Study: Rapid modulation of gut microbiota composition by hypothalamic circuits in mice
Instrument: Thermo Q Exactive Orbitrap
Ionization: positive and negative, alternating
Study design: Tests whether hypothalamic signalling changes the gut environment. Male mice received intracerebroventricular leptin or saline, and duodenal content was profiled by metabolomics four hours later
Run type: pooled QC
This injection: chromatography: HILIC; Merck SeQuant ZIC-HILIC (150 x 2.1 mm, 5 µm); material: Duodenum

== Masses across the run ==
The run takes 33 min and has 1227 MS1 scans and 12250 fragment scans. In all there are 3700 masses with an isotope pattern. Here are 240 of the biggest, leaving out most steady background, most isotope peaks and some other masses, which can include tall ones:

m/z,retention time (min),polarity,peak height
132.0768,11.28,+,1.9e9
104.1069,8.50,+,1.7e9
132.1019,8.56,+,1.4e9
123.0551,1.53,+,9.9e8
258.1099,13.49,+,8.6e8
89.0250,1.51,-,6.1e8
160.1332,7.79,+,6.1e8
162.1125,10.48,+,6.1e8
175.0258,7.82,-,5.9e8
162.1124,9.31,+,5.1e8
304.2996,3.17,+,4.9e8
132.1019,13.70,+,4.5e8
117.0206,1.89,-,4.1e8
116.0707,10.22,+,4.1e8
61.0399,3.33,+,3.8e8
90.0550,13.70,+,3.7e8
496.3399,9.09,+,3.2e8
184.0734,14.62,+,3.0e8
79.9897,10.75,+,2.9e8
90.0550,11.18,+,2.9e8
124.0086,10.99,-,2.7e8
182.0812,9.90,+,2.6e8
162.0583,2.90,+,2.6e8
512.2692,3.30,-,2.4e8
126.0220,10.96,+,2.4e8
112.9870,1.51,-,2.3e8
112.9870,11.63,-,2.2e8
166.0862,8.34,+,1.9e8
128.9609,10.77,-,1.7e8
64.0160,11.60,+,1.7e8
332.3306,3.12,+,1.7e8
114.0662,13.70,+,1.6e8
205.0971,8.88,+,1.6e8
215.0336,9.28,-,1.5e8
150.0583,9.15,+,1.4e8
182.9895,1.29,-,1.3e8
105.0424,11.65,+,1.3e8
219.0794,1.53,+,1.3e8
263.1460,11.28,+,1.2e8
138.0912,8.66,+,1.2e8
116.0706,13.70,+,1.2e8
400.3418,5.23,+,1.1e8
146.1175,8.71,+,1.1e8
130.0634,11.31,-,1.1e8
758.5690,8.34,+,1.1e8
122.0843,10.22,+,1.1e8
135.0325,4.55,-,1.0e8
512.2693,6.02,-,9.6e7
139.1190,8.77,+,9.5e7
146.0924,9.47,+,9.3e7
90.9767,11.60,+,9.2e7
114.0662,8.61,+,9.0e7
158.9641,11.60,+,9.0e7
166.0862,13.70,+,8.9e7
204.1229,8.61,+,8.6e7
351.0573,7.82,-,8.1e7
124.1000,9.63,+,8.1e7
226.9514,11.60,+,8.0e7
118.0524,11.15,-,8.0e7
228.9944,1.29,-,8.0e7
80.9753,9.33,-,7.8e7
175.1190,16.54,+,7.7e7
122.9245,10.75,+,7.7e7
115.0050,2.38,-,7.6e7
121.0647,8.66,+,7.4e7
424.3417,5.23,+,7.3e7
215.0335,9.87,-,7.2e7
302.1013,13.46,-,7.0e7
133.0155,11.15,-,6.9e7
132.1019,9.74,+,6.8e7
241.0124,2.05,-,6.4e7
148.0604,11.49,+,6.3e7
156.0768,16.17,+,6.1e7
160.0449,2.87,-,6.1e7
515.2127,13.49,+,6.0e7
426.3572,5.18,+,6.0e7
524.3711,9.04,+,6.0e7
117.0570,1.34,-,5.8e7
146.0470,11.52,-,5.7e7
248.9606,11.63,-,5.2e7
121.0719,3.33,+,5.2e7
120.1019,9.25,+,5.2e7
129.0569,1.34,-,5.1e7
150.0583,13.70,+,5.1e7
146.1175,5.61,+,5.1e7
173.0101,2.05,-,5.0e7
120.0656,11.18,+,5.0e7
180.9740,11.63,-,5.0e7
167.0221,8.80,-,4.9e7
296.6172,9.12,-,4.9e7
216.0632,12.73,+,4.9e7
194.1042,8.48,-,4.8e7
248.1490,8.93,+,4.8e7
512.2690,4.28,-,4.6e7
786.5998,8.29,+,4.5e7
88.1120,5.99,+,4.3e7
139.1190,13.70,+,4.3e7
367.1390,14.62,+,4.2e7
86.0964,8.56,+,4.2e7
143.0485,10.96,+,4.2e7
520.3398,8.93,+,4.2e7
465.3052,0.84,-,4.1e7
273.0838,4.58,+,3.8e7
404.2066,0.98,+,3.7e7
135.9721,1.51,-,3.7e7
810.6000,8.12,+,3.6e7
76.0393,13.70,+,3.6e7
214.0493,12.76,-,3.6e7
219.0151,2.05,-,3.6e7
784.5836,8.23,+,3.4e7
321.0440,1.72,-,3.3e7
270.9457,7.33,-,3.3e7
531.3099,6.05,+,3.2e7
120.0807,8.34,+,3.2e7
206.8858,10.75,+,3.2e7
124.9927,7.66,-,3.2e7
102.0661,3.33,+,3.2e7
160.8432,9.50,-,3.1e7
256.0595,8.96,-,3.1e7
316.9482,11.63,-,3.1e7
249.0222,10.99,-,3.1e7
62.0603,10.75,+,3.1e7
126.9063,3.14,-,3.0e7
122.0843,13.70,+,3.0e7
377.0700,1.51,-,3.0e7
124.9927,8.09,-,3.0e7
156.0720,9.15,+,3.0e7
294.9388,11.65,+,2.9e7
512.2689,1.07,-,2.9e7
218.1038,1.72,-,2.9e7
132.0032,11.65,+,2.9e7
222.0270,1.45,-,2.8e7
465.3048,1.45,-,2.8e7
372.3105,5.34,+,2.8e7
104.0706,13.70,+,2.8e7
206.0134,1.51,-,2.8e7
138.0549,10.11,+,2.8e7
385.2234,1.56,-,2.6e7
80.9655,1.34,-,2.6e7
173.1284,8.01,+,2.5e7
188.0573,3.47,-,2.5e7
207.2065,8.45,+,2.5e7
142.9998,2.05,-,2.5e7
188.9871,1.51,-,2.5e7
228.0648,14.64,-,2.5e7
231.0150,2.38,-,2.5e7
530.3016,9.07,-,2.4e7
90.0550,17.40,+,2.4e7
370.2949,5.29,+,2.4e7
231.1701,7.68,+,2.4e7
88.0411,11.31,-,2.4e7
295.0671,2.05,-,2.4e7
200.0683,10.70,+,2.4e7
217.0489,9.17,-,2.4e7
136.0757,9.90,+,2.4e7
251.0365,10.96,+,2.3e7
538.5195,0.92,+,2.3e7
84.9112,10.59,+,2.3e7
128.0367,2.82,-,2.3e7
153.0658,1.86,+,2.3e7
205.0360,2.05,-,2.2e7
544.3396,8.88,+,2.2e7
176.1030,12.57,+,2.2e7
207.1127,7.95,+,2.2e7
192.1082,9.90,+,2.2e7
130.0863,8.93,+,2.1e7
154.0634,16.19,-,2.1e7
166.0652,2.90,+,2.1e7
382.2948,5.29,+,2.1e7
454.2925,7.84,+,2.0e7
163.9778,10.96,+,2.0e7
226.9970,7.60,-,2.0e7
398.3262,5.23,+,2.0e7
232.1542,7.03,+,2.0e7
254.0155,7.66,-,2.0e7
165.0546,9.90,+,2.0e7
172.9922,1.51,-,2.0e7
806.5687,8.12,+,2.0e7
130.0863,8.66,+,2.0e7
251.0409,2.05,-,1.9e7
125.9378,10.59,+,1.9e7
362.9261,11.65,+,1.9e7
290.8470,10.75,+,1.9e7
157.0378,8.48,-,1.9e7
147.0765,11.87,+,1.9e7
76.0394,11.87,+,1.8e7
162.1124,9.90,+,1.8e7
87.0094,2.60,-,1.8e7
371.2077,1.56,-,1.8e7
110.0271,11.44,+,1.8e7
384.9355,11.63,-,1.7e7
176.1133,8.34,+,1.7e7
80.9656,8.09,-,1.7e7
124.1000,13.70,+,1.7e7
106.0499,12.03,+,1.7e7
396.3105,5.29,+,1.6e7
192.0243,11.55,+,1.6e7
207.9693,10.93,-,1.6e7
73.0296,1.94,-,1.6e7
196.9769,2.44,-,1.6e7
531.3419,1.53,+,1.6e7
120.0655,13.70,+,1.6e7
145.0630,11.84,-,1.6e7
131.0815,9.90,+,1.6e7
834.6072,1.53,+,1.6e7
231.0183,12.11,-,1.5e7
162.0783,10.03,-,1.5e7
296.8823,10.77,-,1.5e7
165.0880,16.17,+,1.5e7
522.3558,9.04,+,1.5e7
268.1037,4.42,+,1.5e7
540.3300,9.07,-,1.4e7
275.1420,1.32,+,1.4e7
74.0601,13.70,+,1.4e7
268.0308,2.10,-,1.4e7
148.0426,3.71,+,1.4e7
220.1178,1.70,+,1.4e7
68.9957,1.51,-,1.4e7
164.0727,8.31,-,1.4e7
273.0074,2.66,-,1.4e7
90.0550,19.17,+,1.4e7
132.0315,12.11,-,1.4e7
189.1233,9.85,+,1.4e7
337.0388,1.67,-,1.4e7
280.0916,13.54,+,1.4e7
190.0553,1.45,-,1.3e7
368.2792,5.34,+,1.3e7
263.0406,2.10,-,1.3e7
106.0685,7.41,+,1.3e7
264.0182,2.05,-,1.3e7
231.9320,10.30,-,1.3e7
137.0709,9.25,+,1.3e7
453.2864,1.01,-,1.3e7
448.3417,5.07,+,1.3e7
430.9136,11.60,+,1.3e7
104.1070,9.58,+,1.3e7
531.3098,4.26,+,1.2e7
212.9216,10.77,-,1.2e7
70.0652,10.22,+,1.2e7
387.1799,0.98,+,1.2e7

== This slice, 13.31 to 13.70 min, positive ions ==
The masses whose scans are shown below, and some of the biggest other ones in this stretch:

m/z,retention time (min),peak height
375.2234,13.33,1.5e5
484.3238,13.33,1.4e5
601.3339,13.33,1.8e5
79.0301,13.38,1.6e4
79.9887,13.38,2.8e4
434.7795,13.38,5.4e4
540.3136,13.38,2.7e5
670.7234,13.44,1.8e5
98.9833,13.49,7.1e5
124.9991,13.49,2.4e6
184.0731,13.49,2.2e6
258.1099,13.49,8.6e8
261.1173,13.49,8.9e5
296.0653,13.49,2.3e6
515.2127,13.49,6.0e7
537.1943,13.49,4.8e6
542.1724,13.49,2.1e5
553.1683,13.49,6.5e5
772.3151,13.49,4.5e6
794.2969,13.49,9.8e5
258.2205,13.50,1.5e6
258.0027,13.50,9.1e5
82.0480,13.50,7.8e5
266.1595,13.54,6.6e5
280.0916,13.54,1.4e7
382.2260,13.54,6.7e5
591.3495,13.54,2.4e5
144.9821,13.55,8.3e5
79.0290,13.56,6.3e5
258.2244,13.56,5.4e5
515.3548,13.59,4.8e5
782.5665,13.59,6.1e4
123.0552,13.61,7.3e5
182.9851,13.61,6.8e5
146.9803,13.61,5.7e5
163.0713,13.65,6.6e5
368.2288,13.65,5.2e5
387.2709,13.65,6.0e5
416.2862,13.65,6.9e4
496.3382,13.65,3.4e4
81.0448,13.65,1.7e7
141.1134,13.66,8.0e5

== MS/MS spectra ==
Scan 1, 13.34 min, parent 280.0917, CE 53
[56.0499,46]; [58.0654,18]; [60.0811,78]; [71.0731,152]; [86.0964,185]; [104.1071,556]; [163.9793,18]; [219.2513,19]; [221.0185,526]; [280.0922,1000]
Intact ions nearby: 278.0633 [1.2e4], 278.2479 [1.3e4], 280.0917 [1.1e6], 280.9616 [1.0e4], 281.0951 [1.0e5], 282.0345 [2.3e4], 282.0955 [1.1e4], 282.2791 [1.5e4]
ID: [M+Na]+ of Glycero-3-phosphocholine (C8H20NO6P); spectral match. C[N+](C)(C)CCOP(=O)([O-])OCC(O)CO A positional isomer or stereoisomer could give the same spectrum.
Peak formulas, by exact mass: m/z 280.0922 C8H20NNaO6P+ (precursor); m/z 221.0185 C5H11NaO6P+ loss of C3H9N; m/z 104.1071 C5H14NO+ choline; m/z 86.0964 C5H12N+; m/z 60.0811 C3H10N+ protonated trimethylamine; m/z 58.0654 C3H8N+ dimethyliminium

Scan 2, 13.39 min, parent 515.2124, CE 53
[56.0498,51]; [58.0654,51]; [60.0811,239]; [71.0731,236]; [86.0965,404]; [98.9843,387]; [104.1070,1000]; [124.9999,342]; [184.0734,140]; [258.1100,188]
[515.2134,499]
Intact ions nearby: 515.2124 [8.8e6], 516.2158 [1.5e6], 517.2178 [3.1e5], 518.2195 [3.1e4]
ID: Comes out with scan 1, and together they fit one molecule, C8H20NO6P, as [M+Na]+ there and [2M+H]+ here. That would make the ion C16H41N2O12P2+.
Peak formulas, by exact mass: m/z 515.2134 C16H41N2O12P2+ (precursor); m/z 258.1100 C8H21NO6P+; m/z 184.0734 C5H15NO4P+; m/z 124.9999 C2H6O4P+; m/z 104.1070 C5H14NO+; m/z 98.9843 H4O4P+; m/z 86.0965 C5H12N+; m/z 60.0811 C3H10N+; m/z 58.0654 C3H8N+; m/z 56.0498 C3H6N+

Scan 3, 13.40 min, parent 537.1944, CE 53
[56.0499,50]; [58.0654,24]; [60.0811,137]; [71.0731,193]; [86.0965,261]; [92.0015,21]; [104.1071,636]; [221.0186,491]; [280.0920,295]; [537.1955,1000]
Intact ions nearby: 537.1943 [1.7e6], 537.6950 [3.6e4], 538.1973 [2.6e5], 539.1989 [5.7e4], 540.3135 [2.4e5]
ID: Elutes with scan 1, and the two masses fit one molecule, C8H20NO6P, as [M+Na]+ there and [2M+Na]+ here. That would make the ion C16H40N2NaO12P2+.
Peak formulas, by exact mass: m/z 537.1955 C16H40N2NaO12P2+ (precursor); m/z 280.0920 C8H20NNaO6P+; m/z 104.1071 C5H14NO+; m/z 86.0965 C5H12N+; m/z 60.0811 C3H10N+; m/z 56.0499 C3H6N+

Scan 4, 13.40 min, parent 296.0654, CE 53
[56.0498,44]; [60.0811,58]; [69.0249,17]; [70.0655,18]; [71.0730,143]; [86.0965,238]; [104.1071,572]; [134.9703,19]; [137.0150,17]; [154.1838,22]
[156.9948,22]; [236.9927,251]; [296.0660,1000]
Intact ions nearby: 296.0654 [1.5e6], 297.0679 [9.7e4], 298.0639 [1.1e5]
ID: Comes out with scan 1, and together they fit one molecule, C8H20NO6P, as [M+Na]+ there and [M+K]+ here. C8H20NO6P, seen as [M+K]+; assigned to Glycero-3-phosphocholine, C[N+](C)(C)CCOP(=O)([O-])OCC(O)CO. (p = 0.92). Likely class: Glycerophospholipids.
Possible structures for C8H20NO6P [M+K]+ (probability): Glycero-3-phosphocholine, C[N+](C)(C)CCOP(=O)([O-])OCC(O)CO 0.92; something else 0.08
Peak formulas, by exact mass: m/z 296.0660 C8H20KNO6P+ (precursor); m/z 236.9927 C5H11KO6P+ loss of C3H9N; m/z 104.1071 C5H14NO+ choline; m/z 86.0965 C5H12N+; m/z 60.0811 C3H10N+ protonated trimethylamine; m/z 56.0498 C3H6N+

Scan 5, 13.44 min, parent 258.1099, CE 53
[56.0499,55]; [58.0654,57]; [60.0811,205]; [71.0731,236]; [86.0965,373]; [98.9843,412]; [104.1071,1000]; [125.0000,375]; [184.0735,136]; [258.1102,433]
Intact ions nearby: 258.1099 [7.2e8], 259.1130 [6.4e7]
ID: Elutes with scan 1, and the two masses fit one molecule, C8H20NO6P, as [M+Na]+ there and [M+H]+ here. Without that clue: Level 2: Glycero-3-phosphocholine | C8H21NO6P | [M]+ | C[N+](C)(C)CCOP(=O)(O)OCC(O)CO. (Lipids and lipid-like molecules / Glycerophospholipids).
Peak formulas, by exact mass: m/z 258.1102 C8H21NO6P+ (precursor); m/z 184.0735 C5H15NO4P+ phosphocholine head group; m/z 125.0000 C2H6O4P+; m/z 104.1071 C5H14NO+ choline; m/z 98.9843 H4O4P+; m/z 86.0965 C5H12N+; m/z 60.0811 C3H10N+ protonated trimethylamine; m/z 58.0654 C3H8N+ dimethyliminium; m/z 56.0499 C3H6N+

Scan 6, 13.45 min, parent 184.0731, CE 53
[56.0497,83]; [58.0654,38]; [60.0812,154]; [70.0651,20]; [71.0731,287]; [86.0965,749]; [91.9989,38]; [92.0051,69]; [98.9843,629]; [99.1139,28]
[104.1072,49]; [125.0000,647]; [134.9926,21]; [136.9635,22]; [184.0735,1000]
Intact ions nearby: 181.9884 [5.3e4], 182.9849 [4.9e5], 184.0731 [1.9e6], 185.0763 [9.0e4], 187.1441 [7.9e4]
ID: Ion formula C5H15NO4P+; adduct and structure open. (p = 1.00).
Peak formulas, by exact mass: m/z 184.0735 C5H15NO4P+ (precursor); m/z 125.0000 C2H6O4P+ loss of C3H9N; m/z 104.1072 C5H14NO+ loss of HPO3; m/z 98.9843 H4O4P+ loss of C5H11N; m/z 86.0965 C5H12N+ loss of H3PO4; m/z 60.0812 C3H10N+; m/z 58.0654 C3H8N+; m/z 56.0497 C3H6N+

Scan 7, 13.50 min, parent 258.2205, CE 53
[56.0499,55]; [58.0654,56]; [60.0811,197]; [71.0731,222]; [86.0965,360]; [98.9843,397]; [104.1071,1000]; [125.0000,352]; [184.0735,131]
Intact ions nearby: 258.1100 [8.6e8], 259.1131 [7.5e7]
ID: Small ions: 86.0965 C5H12N+, 60.0811 C3H10N+, 58.0654 C3H8N+, 56.0499 C3H6N+. No confident formula. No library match. The spectrum may be mixed.

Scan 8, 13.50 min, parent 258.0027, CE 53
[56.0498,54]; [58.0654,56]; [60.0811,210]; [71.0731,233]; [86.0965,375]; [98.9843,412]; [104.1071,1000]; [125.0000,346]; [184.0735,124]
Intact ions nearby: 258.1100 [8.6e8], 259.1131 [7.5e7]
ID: Small ions: 56.0498 C3H6N+. No confident formula. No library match. The spectrum may be mixed.

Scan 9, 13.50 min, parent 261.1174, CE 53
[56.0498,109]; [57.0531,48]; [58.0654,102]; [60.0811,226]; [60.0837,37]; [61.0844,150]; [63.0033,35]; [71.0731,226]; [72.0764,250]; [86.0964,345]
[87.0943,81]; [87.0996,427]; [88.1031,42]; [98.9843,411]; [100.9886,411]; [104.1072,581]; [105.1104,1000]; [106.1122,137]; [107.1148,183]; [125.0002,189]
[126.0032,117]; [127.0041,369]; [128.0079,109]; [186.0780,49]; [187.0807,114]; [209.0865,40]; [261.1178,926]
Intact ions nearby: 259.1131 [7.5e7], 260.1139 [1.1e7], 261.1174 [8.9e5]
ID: Small ions: 60.0811 C3H10N+, 58.0654 C3H8N+, 56.0498 C3H6N+. No confident formula. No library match.

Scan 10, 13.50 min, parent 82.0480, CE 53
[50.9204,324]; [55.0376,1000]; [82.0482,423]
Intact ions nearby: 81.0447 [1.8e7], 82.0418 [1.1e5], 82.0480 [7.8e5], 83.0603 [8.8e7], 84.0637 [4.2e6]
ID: Ion formula C4H5N2+; adduct and structure open. The selected precursor is its M+1 isotope peak.

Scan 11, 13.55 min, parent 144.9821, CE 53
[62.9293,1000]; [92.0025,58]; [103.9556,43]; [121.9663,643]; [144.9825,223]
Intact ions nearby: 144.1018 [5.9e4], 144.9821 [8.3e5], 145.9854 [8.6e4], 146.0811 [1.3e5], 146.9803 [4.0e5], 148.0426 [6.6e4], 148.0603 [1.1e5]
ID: Likely inorganic or metal-containing ion. (p = 0.80)

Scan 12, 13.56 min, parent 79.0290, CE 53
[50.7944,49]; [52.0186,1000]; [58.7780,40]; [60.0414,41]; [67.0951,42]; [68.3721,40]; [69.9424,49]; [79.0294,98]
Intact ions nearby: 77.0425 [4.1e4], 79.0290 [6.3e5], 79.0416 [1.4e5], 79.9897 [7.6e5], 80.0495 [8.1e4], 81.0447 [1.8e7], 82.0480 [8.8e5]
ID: Likely formula C4H2N2 ([M+H]+, ion C4H3N2+). (p = 0.88).
Possible structures for C4H2N2 [M+H]+ (probability): fumaronitrile, N#CC=CC#N 0.12; something else 0.88
Peak formulas, by exact mass: m/z 79.0294 C4H3N2+ (precursor); m/z 52.0186 C3H2N+ loss of HCN

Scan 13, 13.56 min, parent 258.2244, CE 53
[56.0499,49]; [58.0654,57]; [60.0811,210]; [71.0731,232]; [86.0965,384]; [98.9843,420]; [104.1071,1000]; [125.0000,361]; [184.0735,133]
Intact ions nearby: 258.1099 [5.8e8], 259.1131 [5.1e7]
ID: Small ions: 86.0965 C5H12N+, 60.0811 C3H10N+, 58.0654 C3H8N+. No confident formula. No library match. The spectrum may be mixed.

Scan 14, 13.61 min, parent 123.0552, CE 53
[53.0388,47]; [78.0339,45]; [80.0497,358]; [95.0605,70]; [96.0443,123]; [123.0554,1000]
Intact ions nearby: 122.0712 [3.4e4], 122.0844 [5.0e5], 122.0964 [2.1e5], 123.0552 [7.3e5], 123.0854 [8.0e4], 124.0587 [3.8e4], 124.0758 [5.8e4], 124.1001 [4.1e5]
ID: Tentatively Nicotinamide, NC(=O)c1cccnc1 (C6H6N2O, [M+H]+). (p = 0.63). Likely class: Pyridines and derivatives.
Possible structures for C6H6N2O [M+H]+ (probability): Nicotinamide, NC(=O)c1cccnc1 0.63; something else 0.37
Peak formulas, by exact mass: m/z 123.0554 C6H7N2O+ (precursor); m/z 96.0443 C5H6NO+ loss of HCN; m/z 95.0605 C5H7N2+ loss of CO; m/z 80.0497 C5H6N+ loss of HNCO; m/z 78.0339 C5H4N+ loss of CH3NO; m/z 53.0388 C4H5+ loss of C2H2N2O

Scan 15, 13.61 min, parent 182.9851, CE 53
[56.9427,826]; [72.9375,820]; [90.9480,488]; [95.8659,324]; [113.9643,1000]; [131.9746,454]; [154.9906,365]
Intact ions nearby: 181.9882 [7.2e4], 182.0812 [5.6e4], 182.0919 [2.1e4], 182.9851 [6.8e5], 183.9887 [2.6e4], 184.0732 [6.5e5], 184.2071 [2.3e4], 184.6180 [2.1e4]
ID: Likely inorganic or metal-containing ion. (p = 0.80)

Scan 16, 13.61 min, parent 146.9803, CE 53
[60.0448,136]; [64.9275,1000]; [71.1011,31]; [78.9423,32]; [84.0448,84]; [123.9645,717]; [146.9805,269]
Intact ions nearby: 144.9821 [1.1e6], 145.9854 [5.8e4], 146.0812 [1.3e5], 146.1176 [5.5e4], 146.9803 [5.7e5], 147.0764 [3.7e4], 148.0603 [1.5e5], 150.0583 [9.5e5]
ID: Likely inorganic or metal-containing ion. (p = 0.80)

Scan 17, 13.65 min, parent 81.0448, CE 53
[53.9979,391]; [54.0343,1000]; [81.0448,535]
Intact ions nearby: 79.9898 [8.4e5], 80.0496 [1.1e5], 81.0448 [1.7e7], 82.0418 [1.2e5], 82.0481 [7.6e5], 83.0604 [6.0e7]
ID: Likely formula C4H4N2 ([M+H]+, ion C4H5N2+). (p = 0.88).
Possible structures for C4H4N2 [M+H]+ (probability): Pyrimidine, c1cncnc1 0.29; Pyridazine, c1ccnnc1 0.07; Pyrazine, c1cnccn1 0.07; something else 0.57
Peak formulas, by exact mass: m/z 81.0448 C4H5N2+ (precursor); m/z 54.0343 C3H4N+ loss of HCN

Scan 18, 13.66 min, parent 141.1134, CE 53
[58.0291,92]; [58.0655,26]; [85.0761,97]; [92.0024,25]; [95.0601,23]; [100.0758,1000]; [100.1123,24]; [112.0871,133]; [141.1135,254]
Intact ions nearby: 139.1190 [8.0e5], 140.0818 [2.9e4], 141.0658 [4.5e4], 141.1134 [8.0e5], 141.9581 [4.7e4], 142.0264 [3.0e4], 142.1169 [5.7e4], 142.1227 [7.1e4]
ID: Ion formula C6H13N4+; adduct and structure open.

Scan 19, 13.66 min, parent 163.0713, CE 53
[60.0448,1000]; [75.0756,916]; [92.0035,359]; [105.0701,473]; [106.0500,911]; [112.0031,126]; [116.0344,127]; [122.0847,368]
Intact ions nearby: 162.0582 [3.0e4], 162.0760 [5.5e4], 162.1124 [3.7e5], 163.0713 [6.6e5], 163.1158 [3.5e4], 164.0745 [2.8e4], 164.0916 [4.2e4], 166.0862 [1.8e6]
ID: [M+H]+ of C5H10N2O4; probably Glycyl-serine, NCC(=O)NC(CO)C(=O)O or a near isomer.

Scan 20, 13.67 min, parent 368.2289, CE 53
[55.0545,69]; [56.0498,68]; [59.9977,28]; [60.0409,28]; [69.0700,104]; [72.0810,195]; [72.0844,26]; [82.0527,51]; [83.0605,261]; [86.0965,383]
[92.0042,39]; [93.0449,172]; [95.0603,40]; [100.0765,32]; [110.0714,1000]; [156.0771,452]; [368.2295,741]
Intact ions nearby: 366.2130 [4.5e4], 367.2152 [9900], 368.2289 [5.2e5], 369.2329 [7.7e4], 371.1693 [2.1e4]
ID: Likely formula C17H29N5O4 ([M+H]+, ion C17H30N5O4+). (p = 0.97). Likely class: Polypeptides.
Peak formulas, by exact mass: m/z 368.2295 C17H30N5O4+ (precursor); m/z 156.0771 C6H10N3O2+; m/z 110.0714 C5H8N3+; m/z 93.0449 C5H5N2+; m/z 86.0965 C5H12N+; m/z 83.0605 C4H7N2+; m/z 72.0810 C4H10N+; m/z 69.0700 C5H9+; m/z 56.0498 C3H6N+; m/z 55.0545 C4H7+

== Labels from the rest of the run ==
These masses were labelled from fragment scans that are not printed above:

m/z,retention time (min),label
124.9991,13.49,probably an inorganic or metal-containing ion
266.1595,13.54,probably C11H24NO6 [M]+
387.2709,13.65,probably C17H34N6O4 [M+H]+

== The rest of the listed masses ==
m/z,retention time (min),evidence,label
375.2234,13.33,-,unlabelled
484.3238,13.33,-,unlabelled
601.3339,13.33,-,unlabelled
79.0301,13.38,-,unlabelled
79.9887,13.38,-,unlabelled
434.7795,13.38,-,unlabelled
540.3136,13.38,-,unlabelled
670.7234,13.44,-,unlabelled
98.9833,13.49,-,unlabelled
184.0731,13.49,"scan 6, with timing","C5H15NO4P+, probably an in-source fragment of the molecule that gives 258.1099 (putatively Glycero-3-phosphocholine)"
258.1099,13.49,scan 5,"putatively Glycero-3-phosphocholine, C8H21NO6P [M]+"
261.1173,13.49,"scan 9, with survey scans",probably an isotope peak of 258.1099
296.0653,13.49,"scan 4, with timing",probably [M+K]+ of the molecule that gives 280.0916 (putatively Glycero-3-phosphocholine)
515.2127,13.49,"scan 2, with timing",probably [2M+H]+ of the molecule that gives 280.0916 (putatively Glycero-3-phosphocholine)
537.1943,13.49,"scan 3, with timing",probably [2M+Na]+ of the molecule that gives 280.0916 (putatively Glycero-3-phosphocholine)
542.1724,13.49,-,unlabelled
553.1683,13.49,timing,probably [2M+K]+ of the molecule that gives 280.0916 (putatively Glycero-3-phosphocholine)
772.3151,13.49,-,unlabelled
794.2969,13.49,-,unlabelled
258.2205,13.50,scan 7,unlabelled
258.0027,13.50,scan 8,unlabelled
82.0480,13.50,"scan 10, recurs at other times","perhaps an isotope peak of C4H5N2+ (perhaps background, or a peak's tail)"
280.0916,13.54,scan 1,"putatively Glycero-3-phosphocholine, C8H20NO6P [M+Na]+"
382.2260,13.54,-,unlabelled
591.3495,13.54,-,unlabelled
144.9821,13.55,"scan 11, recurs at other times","probably an inorganic or metal-containing ion (perhaps background, or a peak's tail)"
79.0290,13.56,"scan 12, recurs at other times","probably C4H2N2 [M+H]+ (perhaps background, or a peak's tail)"
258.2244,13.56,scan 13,unlabelled
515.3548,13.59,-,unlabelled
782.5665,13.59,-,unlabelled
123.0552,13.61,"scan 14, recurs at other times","tentatively Nicotinamide, C6H6N2O [M+H]+ (perhaps background, or a peak's tail)"
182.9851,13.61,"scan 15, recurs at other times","probably an inorganic or metal-containing ion (perhaps background, or a peak's tail)"
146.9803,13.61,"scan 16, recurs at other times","probably an inorganic or metal-containing ion (perhaps background, or a peak's tail)"
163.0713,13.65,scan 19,"likely Glycyl-serine or an isomer, C5H10N2O4 [M+H]+"
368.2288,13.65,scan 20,probably C17H29N5O4 [M+H]+
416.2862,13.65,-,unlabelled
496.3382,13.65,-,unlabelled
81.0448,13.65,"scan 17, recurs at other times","probably C4H4N2 [M+H]+ (perhaps background, or a peak's tail)"
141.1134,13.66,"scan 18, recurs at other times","probably C6H13N4+ (perhaps background, or a peak's tail)"

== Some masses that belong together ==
- At 13.49 min, 2 masses probably come from one molecule, putatively Glycero-3-phosphocholine (C8H21NO6P): 258.1099 [M]+ and 184.0731 fragment.
- At 13.54 min, 5 masses probably come from one molecule, putatively Glycero-3-phosphocholine (C8H20NO6P): 280.0916 [M+Na]+, 296.0653 [M+K]+, 515.2127 [2M+H]+, 537.1943 [2M+Na]+ and 553.1683 [2M+K]+.